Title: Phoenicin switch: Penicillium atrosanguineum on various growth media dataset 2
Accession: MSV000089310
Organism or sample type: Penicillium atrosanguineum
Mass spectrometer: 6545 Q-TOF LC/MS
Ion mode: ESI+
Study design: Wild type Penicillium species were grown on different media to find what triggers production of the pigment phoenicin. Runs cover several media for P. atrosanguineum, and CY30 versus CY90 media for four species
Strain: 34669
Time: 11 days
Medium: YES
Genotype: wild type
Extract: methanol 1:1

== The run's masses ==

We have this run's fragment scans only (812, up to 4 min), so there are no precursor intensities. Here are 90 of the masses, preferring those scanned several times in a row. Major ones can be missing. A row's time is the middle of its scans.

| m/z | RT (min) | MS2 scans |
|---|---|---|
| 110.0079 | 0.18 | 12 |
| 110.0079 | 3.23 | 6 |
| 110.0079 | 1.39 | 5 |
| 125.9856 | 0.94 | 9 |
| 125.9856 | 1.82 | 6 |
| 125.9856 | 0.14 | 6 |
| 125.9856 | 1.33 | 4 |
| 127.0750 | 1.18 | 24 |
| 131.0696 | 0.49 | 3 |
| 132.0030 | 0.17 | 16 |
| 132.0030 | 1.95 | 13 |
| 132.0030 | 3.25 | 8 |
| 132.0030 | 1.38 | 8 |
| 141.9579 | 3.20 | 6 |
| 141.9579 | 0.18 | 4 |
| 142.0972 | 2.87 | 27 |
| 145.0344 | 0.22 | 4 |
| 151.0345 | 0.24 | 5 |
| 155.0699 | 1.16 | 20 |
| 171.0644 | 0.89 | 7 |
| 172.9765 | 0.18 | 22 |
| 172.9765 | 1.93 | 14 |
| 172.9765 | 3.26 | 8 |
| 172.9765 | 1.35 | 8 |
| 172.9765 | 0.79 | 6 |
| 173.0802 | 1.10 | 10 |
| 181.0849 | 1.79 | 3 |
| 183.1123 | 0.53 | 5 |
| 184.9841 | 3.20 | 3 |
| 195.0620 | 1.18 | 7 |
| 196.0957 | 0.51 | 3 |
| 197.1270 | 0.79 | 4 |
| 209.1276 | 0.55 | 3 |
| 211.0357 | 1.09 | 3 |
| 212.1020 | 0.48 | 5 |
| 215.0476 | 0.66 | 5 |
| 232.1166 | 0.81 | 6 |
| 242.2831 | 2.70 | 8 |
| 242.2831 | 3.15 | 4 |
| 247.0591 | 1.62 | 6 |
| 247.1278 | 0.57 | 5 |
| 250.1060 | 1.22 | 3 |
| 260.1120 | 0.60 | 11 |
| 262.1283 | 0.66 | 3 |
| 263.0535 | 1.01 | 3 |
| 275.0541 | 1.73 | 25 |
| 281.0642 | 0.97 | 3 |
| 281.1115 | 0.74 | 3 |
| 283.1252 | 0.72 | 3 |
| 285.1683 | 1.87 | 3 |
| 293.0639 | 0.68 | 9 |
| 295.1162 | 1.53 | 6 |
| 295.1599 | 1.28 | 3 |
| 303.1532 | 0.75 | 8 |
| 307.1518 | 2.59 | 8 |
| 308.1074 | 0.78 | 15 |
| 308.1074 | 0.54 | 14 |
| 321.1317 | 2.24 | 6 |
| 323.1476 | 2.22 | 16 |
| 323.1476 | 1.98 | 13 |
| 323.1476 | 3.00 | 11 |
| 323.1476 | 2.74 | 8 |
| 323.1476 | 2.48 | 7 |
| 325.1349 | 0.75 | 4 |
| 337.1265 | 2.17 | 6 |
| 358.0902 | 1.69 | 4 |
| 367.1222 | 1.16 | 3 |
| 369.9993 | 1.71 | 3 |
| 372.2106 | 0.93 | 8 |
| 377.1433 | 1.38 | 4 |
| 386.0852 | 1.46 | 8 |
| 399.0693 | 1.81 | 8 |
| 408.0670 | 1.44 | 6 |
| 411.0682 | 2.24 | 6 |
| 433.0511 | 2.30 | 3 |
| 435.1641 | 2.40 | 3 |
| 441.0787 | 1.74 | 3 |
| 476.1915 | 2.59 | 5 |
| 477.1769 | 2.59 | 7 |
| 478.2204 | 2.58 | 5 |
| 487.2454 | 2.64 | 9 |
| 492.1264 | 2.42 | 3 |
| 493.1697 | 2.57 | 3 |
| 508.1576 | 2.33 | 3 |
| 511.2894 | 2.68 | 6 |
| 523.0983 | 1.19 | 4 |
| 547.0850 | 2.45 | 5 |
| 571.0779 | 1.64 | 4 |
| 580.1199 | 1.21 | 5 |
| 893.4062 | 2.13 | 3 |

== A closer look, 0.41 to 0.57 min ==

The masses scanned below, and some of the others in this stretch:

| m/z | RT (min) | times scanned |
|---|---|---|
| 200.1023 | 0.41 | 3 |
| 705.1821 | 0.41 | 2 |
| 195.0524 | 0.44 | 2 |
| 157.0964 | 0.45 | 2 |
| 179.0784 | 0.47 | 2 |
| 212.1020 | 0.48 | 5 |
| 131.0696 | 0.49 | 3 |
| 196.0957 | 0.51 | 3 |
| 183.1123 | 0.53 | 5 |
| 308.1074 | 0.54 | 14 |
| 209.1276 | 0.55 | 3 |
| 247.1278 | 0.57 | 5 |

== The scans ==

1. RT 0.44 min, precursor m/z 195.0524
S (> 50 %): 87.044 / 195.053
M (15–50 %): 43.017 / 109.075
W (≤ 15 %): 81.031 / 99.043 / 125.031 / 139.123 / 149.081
C7H12KN2O2+; most likely C7H12N2O2 as [M+K]+. No structure assigned. Another ion of the same compound would help confirm this.
Fragment ions:
- 195.053 precursor
- 109.075 C6H9N2+ loss of CH3KO2
- 99.043 C5H7O2+ loss of C2H5KN2
- 87.044 C4H7O2+ loss of C3H5KN2
- 81.031 C5H5O+ loss of C2H7KN2O
- 43.017 C2H3O+ loss of C5H9KN2O

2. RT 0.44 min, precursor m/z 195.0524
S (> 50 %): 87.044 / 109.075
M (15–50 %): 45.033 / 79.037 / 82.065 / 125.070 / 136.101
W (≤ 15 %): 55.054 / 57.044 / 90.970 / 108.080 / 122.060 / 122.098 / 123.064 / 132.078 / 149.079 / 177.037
C7H12KN2O2+; most likely C7H12N2O2 as [M+K]+. No structure assigned. Another ion of the same compound would help confirm this.
Fragment ions:
- 125.070 C6H9N2O+ loss of CH3KO
- 122.060 C7H8NO+
- 109.075 C6H9N2+ loss of CH3KO2
- 108.080 C7H10N+ loss of H2KNO2
- 90.970 C2KN2+ loss of C5H12O2
- 87.044 C4H7O2+ loss of C3H5KN2
- 82.065 C5H8N+ loss of C2H4KNO2
- 57.044 C2H5N2+ loss of C5H7KO2
- 55.054 C4H7+ loss of C3H5KN2O2
- 45.033 C2H5O+ loss of C5H7KN2O

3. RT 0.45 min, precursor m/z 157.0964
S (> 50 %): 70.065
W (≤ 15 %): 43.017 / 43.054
Comes out with scan 1, and together they fit one molecule, C7H12N2O2, as [M+K]+ there and [M+H]+ here. That would make the ion C7H13N2O2+.
Structure candidates for C7H12N2O2 [M+H]+, most likely first:
- CC(=O)NC1CCCNC1=O 0.07
- 1-acetylpyrrolidine-2-carboxamide, CC(=O)N1CCCC1C(N)=O 0.04
- not listed 0.89
Fragment ions:
- 70.065 C4H8N+ loss of C3H5NO2
- 43.054 C3H7+ loss of C4H6N2O2
- 43.017 C2H3O+ loss of C5H10N2O

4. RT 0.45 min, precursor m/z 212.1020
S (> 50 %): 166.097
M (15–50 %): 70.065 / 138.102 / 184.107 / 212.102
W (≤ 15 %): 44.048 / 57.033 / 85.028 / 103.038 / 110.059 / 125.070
C9H14N3O3+; most likely C9H13N3O3 as [M+H]+. No structure assigned.
Fragment ions:
- 212.102 precursor
- 184.107 C8H14N3O2+ loss of CO
- 166.097 C8H12N3O+ loss of CH2O2
- 138.102 C7H12N3+ loss of C2H2O3
- 125.070 C6H9N2O+ loss of C3H5NO2
- 110.059 C6H8NO+ loss of C3H6N2O2
- 103.038 C4H7O3+ loss of C5H7N3
- 85.028 C4H5O2+ loss of C5H9N3O
- 70.065 C4H8N+ loss of C5H6N2O3
- 57.033 C3H5O+ loss of C6H9N3O2
- 44.048 C2H6N+ loss of C7H8N2O3

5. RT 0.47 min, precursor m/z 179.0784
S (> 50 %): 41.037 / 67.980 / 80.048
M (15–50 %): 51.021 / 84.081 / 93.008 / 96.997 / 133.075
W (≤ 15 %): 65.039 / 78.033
Elutes with scan 1, and the two masses fit one molecule, C7H12N2O2, as [M+K]+ there and [M+Na]+ here. That would make the ion C7H12N2NaO2+.
Fragment ions:
- 133.075 C6H10N2Na+ loss of CH2O2
- 84.081 C5H10N+ loss of C2H2NNaO2
- 65.039 C5H5+ loss of C2H7N2NaO2
- 41.037 C3H5+ loss of C4H7N2NaO2

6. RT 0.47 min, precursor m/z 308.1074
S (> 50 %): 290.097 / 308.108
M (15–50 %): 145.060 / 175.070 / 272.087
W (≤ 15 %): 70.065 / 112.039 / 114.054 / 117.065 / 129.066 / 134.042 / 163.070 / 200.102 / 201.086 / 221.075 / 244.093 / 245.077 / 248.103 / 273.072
[M+H]+ of C10H17N3O8, probably Aspergillomarasmine A, NC(CNC(CNC(CC(=O)O)C(=O)O)C(=O)O)C(=O)O.
Structure candidates for C10H17N3O8 [M+H]+, most likely first:
- Aspergillomarasmine A, NC(CNC(CNC(CC(=O)O)C(=O)O)C(=O)O)C(=O)O 0.72
- not listed 0.28
Fragment ions:
- 308.108 precursor
- 290.097 C10H16N3O7+ loss of H2O
- 273.072 C10H13N2O7+ loss of H2O + NH3
- 272.087 C10H14N3O6+ loss of 2 H2O
- 245.077 C9H13N2O6+ loss of CH5NO2
- 244.093 C9H14N3O5+ loss of CH2O2 + H2O
- 221.075 C7H13N2O6+ loss of C3H5NO2
- 201.086 C8H13N2O4+ loss of C2H5NO4
- 200.102 C8H14N3O3+ loss of C2H4O5
- 175.070 C6H11N2O4+ loss of C4H7NO4
- 163.070 C5H11N2O4+ loss of C5H7NO4
- 145.060 C5H9N2O3+ loss of C5H9NO5
- 129.066 C5H9N2O2+ loss of C5H9NO6
- 117.065 C4H9N2O2+ loss of C6H9NO6
- 114.054 C5H8NO2+ loss of C5H10N2O6
- 112.039 C5H6NO2+ loss of C5H12N2O6
- 70.065 C4H8N+

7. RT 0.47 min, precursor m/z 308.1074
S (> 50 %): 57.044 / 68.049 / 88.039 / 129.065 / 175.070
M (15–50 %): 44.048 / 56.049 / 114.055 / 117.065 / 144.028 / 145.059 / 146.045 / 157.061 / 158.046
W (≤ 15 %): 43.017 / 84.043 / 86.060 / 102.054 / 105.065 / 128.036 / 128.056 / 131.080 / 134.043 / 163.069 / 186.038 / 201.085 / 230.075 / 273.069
Tentatively Aspergillomarasmine A, NC(CNC(CNC(CC(=O)O)C(=O)O)C(=O)O)C(=O)O (C10H17N3O8, [M+H]+). Likely class: Carboxylic acids and derivatives.
Structure candidates for C10H17N3O8 [M+H]+, most likely first:
- Aspergillomarasmine A, NC(CNC(CNC(CC(=O)O)C(=O)O)C(=O)O)C(=O)O 0.58
- NC(CN(CC(=O)O)CC(=O)O)N(CC(=O)O)CC(=O)O 0.04
- not listed 0.38
Fragment ions:
- 273.069 C10H13N2O7+ loss of H2O + NH3
- 230.075 C8H12N3O5+ loss of C2H6O3
- 201.085 C8H13N2O4+ loss of C2H5NO4
- 186.038 C7H8NO5+ loss of C3H10N2O3
- 175.070 C6H11N2O4+ loss of C4H7NO4
- 157.061 C6H9N2O3+ loss of C4H9NO5
- 146.045 C5H8NO4+ loss of C5H10N2O4
- 145.059 C5H9N2O3+ loss of C5H9NO5
- 144.028 C5H6NO4+ loss of C5H12N2O4
- 134.043 C4H8NO4+ loss of C6H10N2O4
- 131.080 C5H11N2O2+ loss of C5H7NO6
- 129.065 C5H9N2O2+ loss of C5H9NO6
- 117.065 C4H9N2O2+ loss of C6H9NO6
- 114.055 C5H8NO2+ loss of C5H10N2O6
- 105.065 C3H9N2O2+
- 102.054 C4H8NO2+
- 88.039 C3H6NO2+
- 86.060 C4H8NO+
- 84.043 C4H6NO+
- 68.049 C4H6N+
- 57.044 C2H5N2+
- 56.049 C3H6N+
- 44.048 C2H6N+
- 43.017 C2H3O+

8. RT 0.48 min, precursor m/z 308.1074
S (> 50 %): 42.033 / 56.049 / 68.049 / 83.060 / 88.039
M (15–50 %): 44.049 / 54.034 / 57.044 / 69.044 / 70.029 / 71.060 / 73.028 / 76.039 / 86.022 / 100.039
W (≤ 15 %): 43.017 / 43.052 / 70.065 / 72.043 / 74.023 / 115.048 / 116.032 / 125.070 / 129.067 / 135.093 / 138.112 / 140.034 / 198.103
C10H18N3O8+; most likely C10H17N3O8 as [M+H]+. No structure assigned.
Structure candidates for C10H17N3O8 [M+H]+, most likely first:
- Aspergillomarasmine A, NC(CNC(CNC(CC(=O)O)C(=O)O)C(=O)O)C(=O)O 0.44
- NC(CNCC(N)C(C(=O)O)C(=O)O)C(C(=O)O)C(=O)O 0.04
- not listed 0.52
Fragment ions:
- 140.034 C6H6NO3+ loss of C4H12N2O5
- 135.093 C8H11N2+ loss of C2H7NO8
- 129.067 C5H9N2O2+ loss of C5H9NO6
- 125.070 C6H9N2O+ loss of C4H9NO7
- 116.032 C4H6NO3+ loss of C6H12N2O5
- 100.039 C4H6NO2+
- 88.039 C3H6NO2+
- 86.022 C3H4NO2+
- 83.060 C4H7N2+
- 76.039 C2H6NO2+
- 74.023 C2H4NO2+
- 73.028 C3H5O2+
- 72.043 C3H6NO+
- 71.060 C3H7N2+
- 70.065 C4H8N+
- 70.029 C3H4NO+
- 69.044 C3H5N2+
- 68.049 C4H6N+
- 57.044 C2H5N2+
- 56.049 C3H6N+
- 54.034 C3H4N+
- 44.049 C2H6N+
- 43.017 C2H3O+
- 42.033 C2H4N+

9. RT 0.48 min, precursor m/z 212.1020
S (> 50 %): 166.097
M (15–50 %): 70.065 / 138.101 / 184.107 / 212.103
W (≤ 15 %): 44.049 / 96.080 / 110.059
C9H14N3O3+; most likely C9H13N3O3 as [M+H]+. No structure assigned.
Fragment ions:
- 212.103 precursor
- 184.107 C8H14N3O2+ loss of CO
- 166.097 C8H12N3O+ loss of CH2O2
- 138.101 C7H12N3+ loss of C2H2O3
- 110.059 C6H8NO+ loss of C3H6N2O2
- 96.080 C6H10N+ loss of C3H4N2O3
- 70.065 C4H8N+ loss of C5H6N2O3
- 44.049 C2H6N+ loss of C7H8N2O3

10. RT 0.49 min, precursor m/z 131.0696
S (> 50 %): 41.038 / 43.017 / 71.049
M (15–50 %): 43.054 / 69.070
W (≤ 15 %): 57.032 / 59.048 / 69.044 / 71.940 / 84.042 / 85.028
[M+H]+ of Mevalolactone (C6H10O3); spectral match. CC1(O)CCOC(=O)C1.
Fragment ions:
- 71.049 C4H7O+ loss of C2H4O2
- 69.070 C5H9+ loss of CH2O3
- 59.048 C3H7O+ loss of C3H4O2
- 43.054 C3H7+ loss of C3H4O3
- 43.017 C2H3O+ loss of C4H8O2
- 41.038 C3H5+ loss of C3H6O3

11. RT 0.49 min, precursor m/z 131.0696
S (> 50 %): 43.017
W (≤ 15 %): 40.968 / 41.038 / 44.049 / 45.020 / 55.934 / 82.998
Tentatively Mevalolactone, CC1(O)CCOC(=O)C1 (C6H10O3, [M+H]+). This scan alone may not settle the call.
Structure candidates for C6H10O3 [M+H]+, most likely first:
- Mevalolactone, CC1(O)CCOC(=O)C1 0.59
- 4-Acetylbutyric acid, CC(=O)CCCC(=O)O 0.03
- 3-Oxobutyl acetate, CC(=O)CCOC(C)=O 0.03
- not listed 0.35
Fragment ions:
- 43.017 C2H3O+ loss of C4H8O2
- 41.038 C3H5+ loss of C3H6O3

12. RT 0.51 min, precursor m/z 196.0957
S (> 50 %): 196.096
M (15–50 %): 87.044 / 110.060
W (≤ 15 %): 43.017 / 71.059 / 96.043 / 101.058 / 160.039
Ion formula C10H14NO3+; adduct and structure open.
Structure candidates for C10H13NO3 [M+H]+, most likely first:
- 4-(2-methyl-6-oxo-1-pyridinyl)butanoic acid, Cc1cccc(=O)n1CCCC(=O)O 0.07
- 4-(3-methyl-2-oxo-1-pyridinyl)butanoic acid, Cc1cccn(CCCC(=O)O)c1=O 0.04
- 4-(4-methyl-2-oxo-1-pyridinyl)butanoic acid, Cc1ccn(CCCC(=O)O)c(=O)c1 0.04
- not listed 0.85
Fragment ions:
- 196.096 precursor
- 110.060 C6H8NO+ loss of C4H6O2
- 101.058 C5H9O2+ loss of C5H5NO
- 96.043 C5H6NO+ loss of C5H8O2
- 87.044 C4H7O2+ loss of C6H7NO
- 43.017 C2H3O+ loss of C8H11NO2

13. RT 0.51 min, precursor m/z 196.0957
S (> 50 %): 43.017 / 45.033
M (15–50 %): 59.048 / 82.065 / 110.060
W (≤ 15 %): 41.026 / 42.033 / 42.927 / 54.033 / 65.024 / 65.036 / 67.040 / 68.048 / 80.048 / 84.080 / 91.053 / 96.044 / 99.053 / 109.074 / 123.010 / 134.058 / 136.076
C10H14NO3+; most likely C10H13NO3 as [M+H]+. No structure assigned.
Fragment ions:
- 136.076 C8H10NO+ loss of C2H4O2
- 110.060 C6H8NO+ loss of C4H6O2
- 96.044 C5H6NO+ loss of C5H8O2
- 91.053 C7H7+ loss of C3H7NO3
- 84.080 C5H10N+ loss of C5H4O3
- 82.065 C5H8N+ loss of C5H6O3
- 80.048 C5H6N+ loss of C5H8O3
- 68.048 C4H6N+ loss of C6H8O3
- 65.024 CH5O3+ loss of C9H9N
- 59.048 C3H7O+ loss of C7H7NO2
- 54.033 C3H4N+ loss of C7H10O3
- 45.033 C2H5O+ loss of C8H9NO2
- 43.017 C2H3O+ loss of C8H11NO2
- 42.033 C2H4N+ loss of C8H10O3

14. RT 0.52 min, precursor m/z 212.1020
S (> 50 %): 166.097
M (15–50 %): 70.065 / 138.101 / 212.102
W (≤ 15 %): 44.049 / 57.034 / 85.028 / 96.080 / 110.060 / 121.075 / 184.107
C9H14N3O3+; most likely C9H13N3O3 as [M+H]+. No structure assigned.
Fragment ions:
- 212.102 precursor
- 184.107 C8H14N3O2+ loss of CO
- 166.097 C8H12N3O+ loss of CH2O2
- 138.101 C7H12N3+ loss of C2H2O3
- 121.075 C7H9N2+ loss of C2H5NO3
- 110.060 C6H8NO+ loss of C3H6N2O2
- 96.080 C6H10N+ loss of C3H4N2O3
- 85.028 C4H5O2+ loss of C5H9N3O
- 70.065 C4H8N+ loss of C5H6N2O3
- 57.034 C3H5O+ loss of C6H9N3O2
- 44.049 C2H6N+ loss of C7H8N2O3

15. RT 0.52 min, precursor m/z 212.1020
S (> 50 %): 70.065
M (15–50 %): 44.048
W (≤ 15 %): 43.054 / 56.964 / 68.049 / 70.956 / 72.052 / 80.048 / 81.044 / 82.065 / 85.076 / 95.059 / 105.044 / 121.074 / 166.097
C9H14N3O3+; most likely C9H13N3O3 as [M+H]+. No structure assigned.
Fragment ions:
- 166.097 C8H12N3O+ loss of CH2O2
- 121.074 C7H9N2+ loss of C2H5NO3
- 105.044 C6H5N2+ loss of C3H9NO3
- 95.059 C5H7N2+ loss of C4H7NO3
- 85.076 C4H9N2+ loss of C5H5NO3
- 82.065 C5H8N+ loss of C4H6N2O3
- 81.044 C4H5N2+ loss of C5H9NO3
- 80.048 C5H6N+ loss of C4H8N2O3
- 70.065 C4H8N+ loss of C5H6N2O3
- 68.049 C4H6N+ loss of C5H8N2O3
- 44.048 C2H6N+ loss of C7H8N2O3
- 43.054 C3H7+ loss of C6H7N3O3

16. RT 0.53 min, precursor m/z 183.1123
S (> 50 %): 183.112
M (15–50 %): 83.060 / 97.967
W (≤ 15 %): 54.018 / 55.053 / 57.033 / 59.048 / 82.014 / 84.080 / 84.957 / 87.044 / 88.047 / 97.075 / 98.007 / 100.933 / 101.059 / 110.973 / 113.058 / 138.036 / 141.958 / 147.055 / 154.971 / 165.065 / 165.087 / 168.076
Best ion formula, uncertain: C9H15N2O2+.
Fragment ions:
- 183.112 precursor
- 113.058 C6H9O2+ loss of C3H6N2
- 101.059 C5H9O2+ loss of C4H6N2
- 97.075 C5H9N2+ loss of C4H6O2
- 87.044 C4H7O2+ loss of C5H8N2
- 84.080 C5H10N+ loss of C4H5NO2
- 83.060 C4H7N2+ loss of C5H8O2
- 59.048 C3H7O+ loss of C6H8N2O
- 57.033 C3H5O+ loss of C6H10N2O
- 55.053 C4H7+ loss of C5H8N2O2

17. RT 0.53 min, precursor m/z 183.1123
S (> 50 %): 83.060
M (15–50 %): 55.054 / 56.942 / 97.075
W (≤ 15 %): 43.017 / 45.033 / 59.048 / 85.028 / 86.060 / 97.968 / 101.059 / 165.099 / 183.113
Best ion formula, uncertain: C9H15N2O2+.
Fragment ions:
- 183.113 precursor
- 101.059 C5H9O2+ loss of C4H6N2
- 97.075 C5H9N2+ loss of C4H6O2
- 86.060 C4H8NO+ loss of C5H7NO
- 85.028 C4H5O2+ loss of C5H10N2
- 83.060 C4H7N2+ loss of C5H8O2
- 59.048 C3H7O+ loss of C6H8N2O
- 55.054 C4H7+ loss of C5H8N2O2
- 45.033 C2H5O+ loss of C7H10N2O
- 43.017 C2H3O+ loss of C7H12N2O

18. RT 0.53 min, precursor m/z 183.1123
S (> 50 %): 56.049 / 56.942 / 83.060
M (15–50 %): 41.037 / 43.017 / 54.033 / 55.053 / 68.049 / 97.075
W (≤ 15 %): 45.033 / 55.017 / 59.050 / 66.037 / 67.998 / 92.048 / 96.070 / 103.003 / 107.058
Best ion formula, uncertain: C9H15N2O2+.
Fragment ions:
- 97.075 C5H9N2+ loss of C4H6O2
- 92.048 C6H6N+ loss of C3H9NO2
- 83.060 C4H7N2+ loss of C5H8O2
- 68.049 C4H6N+ loss of C5H9NO2
- 59.050 C3H7O+ loss of C6H8N2O
- 56.049 C3H6N+ loss of C6H9NO2
- 55.053 C4H7+ loss of C5H8N2O2
- 55.017 C3H3O+ loss of C6H12N2O
- 54.033 C3H4N+ loss of C6H11NO2
- 45.033 C2H5O+ loss of C7H10N2O
- 43.017 C2H3O+ loss of C7H12N2O
- 41.037 C3H5+ loss of C6H10N2O2

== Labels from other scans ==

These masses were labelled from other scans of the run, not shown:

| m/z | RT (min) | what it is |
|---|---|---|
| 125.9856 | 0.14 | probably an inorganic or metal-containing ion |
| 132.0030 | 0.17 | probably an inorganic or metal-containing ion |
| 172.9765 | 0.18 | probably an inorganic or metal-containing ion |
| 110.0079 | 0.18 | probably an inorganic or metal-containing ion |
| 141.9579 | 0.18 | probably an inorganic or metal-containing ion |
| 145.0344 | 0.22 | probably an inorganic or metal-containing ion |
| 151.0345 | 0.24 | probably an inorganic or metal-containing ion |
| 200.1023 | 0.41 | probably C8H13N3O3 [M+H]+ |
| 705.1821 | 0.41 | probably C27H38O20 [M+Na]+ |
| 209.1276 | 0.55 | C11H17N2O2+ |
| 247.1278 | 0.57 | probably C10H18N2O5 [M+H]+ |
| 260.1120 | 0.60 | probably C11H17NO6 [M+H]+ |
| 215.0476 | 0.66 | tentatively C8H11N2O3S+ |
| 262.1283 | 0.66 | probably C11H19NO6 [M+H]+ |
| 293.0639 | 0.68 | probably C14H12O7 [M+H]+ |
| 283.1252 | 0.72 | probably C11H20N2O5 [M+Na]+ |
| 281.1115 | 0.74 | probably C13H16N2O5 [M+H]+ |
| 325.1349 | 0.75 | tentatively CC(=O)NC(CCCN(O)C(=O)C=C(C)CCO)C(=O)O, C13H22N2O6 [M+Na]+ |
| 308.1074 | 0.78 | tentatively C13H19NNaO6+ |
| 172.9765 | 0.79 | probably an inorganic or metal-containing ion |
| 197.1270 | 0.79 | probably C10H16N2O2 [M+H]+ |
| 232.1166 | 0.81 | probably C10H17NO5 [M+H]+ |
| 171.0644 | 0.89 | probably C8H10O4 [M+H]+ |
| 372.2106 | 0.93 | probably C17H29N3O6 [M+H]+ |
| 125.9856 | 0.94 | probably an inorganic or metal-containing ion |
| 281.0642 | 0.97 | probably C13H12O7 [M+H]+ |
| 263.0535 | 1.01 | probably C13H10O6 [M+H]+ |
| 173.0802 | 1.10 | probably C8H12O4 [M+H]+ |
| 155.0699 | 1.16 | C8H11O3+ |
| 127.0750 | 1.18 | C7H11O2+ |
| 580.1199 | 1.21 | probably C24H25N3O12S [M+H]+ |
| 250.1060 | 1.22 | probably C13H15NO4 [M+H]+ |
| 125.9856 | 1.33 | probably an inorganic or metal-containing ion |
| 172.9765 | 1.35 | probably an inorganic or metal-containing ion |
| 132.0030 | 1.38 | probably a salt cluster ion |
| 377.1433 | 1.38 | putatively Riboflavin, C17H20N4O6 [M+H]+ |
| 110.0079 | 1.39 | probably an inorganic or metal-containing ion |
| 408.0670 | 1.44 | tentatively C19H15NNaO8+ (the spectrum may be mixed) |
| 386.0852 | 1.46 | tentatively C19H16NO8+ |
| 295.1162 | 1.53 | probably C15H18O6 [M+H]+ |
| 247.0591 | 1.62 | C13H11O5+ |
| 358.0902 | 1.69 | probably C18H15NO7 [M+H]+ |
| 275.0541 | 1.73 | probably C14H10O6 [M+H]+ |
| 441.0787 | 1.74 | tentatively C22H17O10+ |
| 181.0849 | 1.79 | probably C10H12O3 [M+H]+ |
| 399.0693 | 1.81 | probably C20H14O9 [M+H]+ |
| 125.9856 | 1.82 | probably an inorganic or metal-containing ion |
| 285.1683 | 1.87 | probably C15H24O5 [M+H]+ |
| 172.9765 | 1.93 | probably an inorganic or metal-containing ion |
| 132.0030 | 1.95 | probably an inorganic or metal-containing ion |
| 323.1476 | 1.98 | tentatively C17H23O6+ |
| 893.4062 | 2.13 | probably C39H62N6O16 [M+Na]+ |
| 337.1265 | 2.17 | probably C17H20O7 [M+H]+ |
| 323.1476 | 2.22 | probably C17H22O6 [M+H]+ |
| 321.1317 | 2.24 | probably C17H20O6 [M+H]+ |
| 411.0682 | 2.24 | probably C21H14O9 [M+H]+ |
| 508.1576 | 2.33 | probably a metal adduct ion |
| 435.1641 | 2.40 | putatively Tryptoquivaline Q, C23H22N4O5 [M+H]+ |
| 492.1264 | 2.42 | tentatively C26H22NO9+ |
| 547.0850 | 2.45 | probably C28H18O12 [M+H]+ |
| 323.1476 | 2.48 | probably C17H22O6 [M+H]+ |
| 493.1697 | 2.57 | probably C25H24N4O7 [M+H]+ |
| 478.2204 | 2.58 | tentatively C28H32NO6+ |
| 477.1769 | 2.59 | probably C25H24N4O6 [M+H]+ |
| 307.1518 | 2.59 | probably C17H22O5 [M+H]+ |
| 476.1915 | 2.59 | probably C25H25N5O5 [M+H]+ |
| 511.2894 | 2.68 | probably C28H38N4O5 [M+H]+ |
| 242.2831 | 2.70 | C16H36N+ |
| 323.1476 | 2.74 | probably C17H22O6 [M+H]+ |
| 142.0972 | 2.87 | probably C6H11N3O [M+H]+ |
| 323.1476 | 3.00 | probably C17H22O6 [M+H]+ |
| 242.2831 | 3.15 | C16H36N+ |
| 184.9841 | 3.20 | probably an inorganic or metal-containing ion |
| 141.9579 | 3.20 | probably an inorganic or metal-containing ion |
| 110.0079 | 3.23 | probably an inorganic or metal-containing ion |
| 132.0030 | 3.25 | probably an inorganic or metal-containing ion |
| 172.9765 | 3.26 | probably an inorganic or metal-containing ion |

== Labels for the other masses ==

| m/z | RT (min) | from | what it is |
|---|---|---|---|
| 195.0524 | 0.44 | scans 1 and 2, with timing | probably [M+K]+ of the molecule that gives 157.0964 (C7H12N2O2) |
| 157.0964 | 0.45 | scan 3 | probably C7H12N2O2 [M+H]+ |
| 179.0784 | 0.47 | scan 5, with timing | probably [M+Na]+ of the molecule that gives 157.0964 (C7H12N2O2) |
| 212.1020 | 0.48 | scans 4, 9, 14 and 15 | probably C9H13N3O3 [M+H]+ |
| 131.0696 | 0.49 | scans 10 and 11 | putatively Mevalolactone, C6H10O3 [M+H]+ |
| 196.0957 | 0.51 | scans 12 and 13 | probably C10H13NO3 [M+H]+ |
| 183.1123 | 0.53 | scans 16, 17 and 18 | tentatively C9H15N2O2+ |
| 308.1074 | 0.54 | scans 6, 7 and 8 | likely Aspergillomarasmine A, C10H17N3O8 [M+H]+ |
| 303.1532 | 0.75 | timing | probably [M+H]+ of the molecule that gives 325.1349 (tentatively CC(=O)NC(CCCN(O)C(=O)C=C(C)CCO)C(=O)O) |
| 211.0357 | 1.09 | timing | probably [M+K]+ of the molecule that gives 173.0802 (C8H12O4) |
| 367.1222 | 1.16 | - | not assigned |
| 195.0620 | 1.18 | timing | probably [M+Na]+ of the molecule that gives 173.0802 (C8H12O4) |
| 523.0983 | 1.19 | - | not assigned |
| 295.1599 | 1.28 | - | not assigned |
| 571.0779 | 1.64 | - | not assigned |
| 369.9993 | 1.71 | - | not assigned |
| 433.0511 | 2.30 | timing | probably [M+Na]+ of the molecule that gives 411.0682 (C21H14O9) |
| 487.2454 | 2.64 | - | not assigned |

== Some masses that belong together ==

- At 0.45 min, 3 masses probably come from one molecule, C7H12N2O2: 157.0964 [M+H]+, 179.0784 [M+Na]+ and 195.0524 [M+K]+.
- At 0.75 min, 2 masses probably come from one molecule, tentatively CC(=O)NC(CCCN(O)C(=O)C=C(C)CCO)C(=O)O (C13H22N2O6): 325.1349 [M+Na]+ and 303.1532 [M+H]+.
- At 1.10 min, 3 masses probably come from one molecule, C8H12O4: 173.0802 [M+H]+, 195.0620 [M+Na]+ and 211.0357 [M+K]+.
- At 2.24 min, 2 masses probably come from one molecule, C21H14O9: 411.0682 [M+H]+ and 433.0511 [M+Na]+.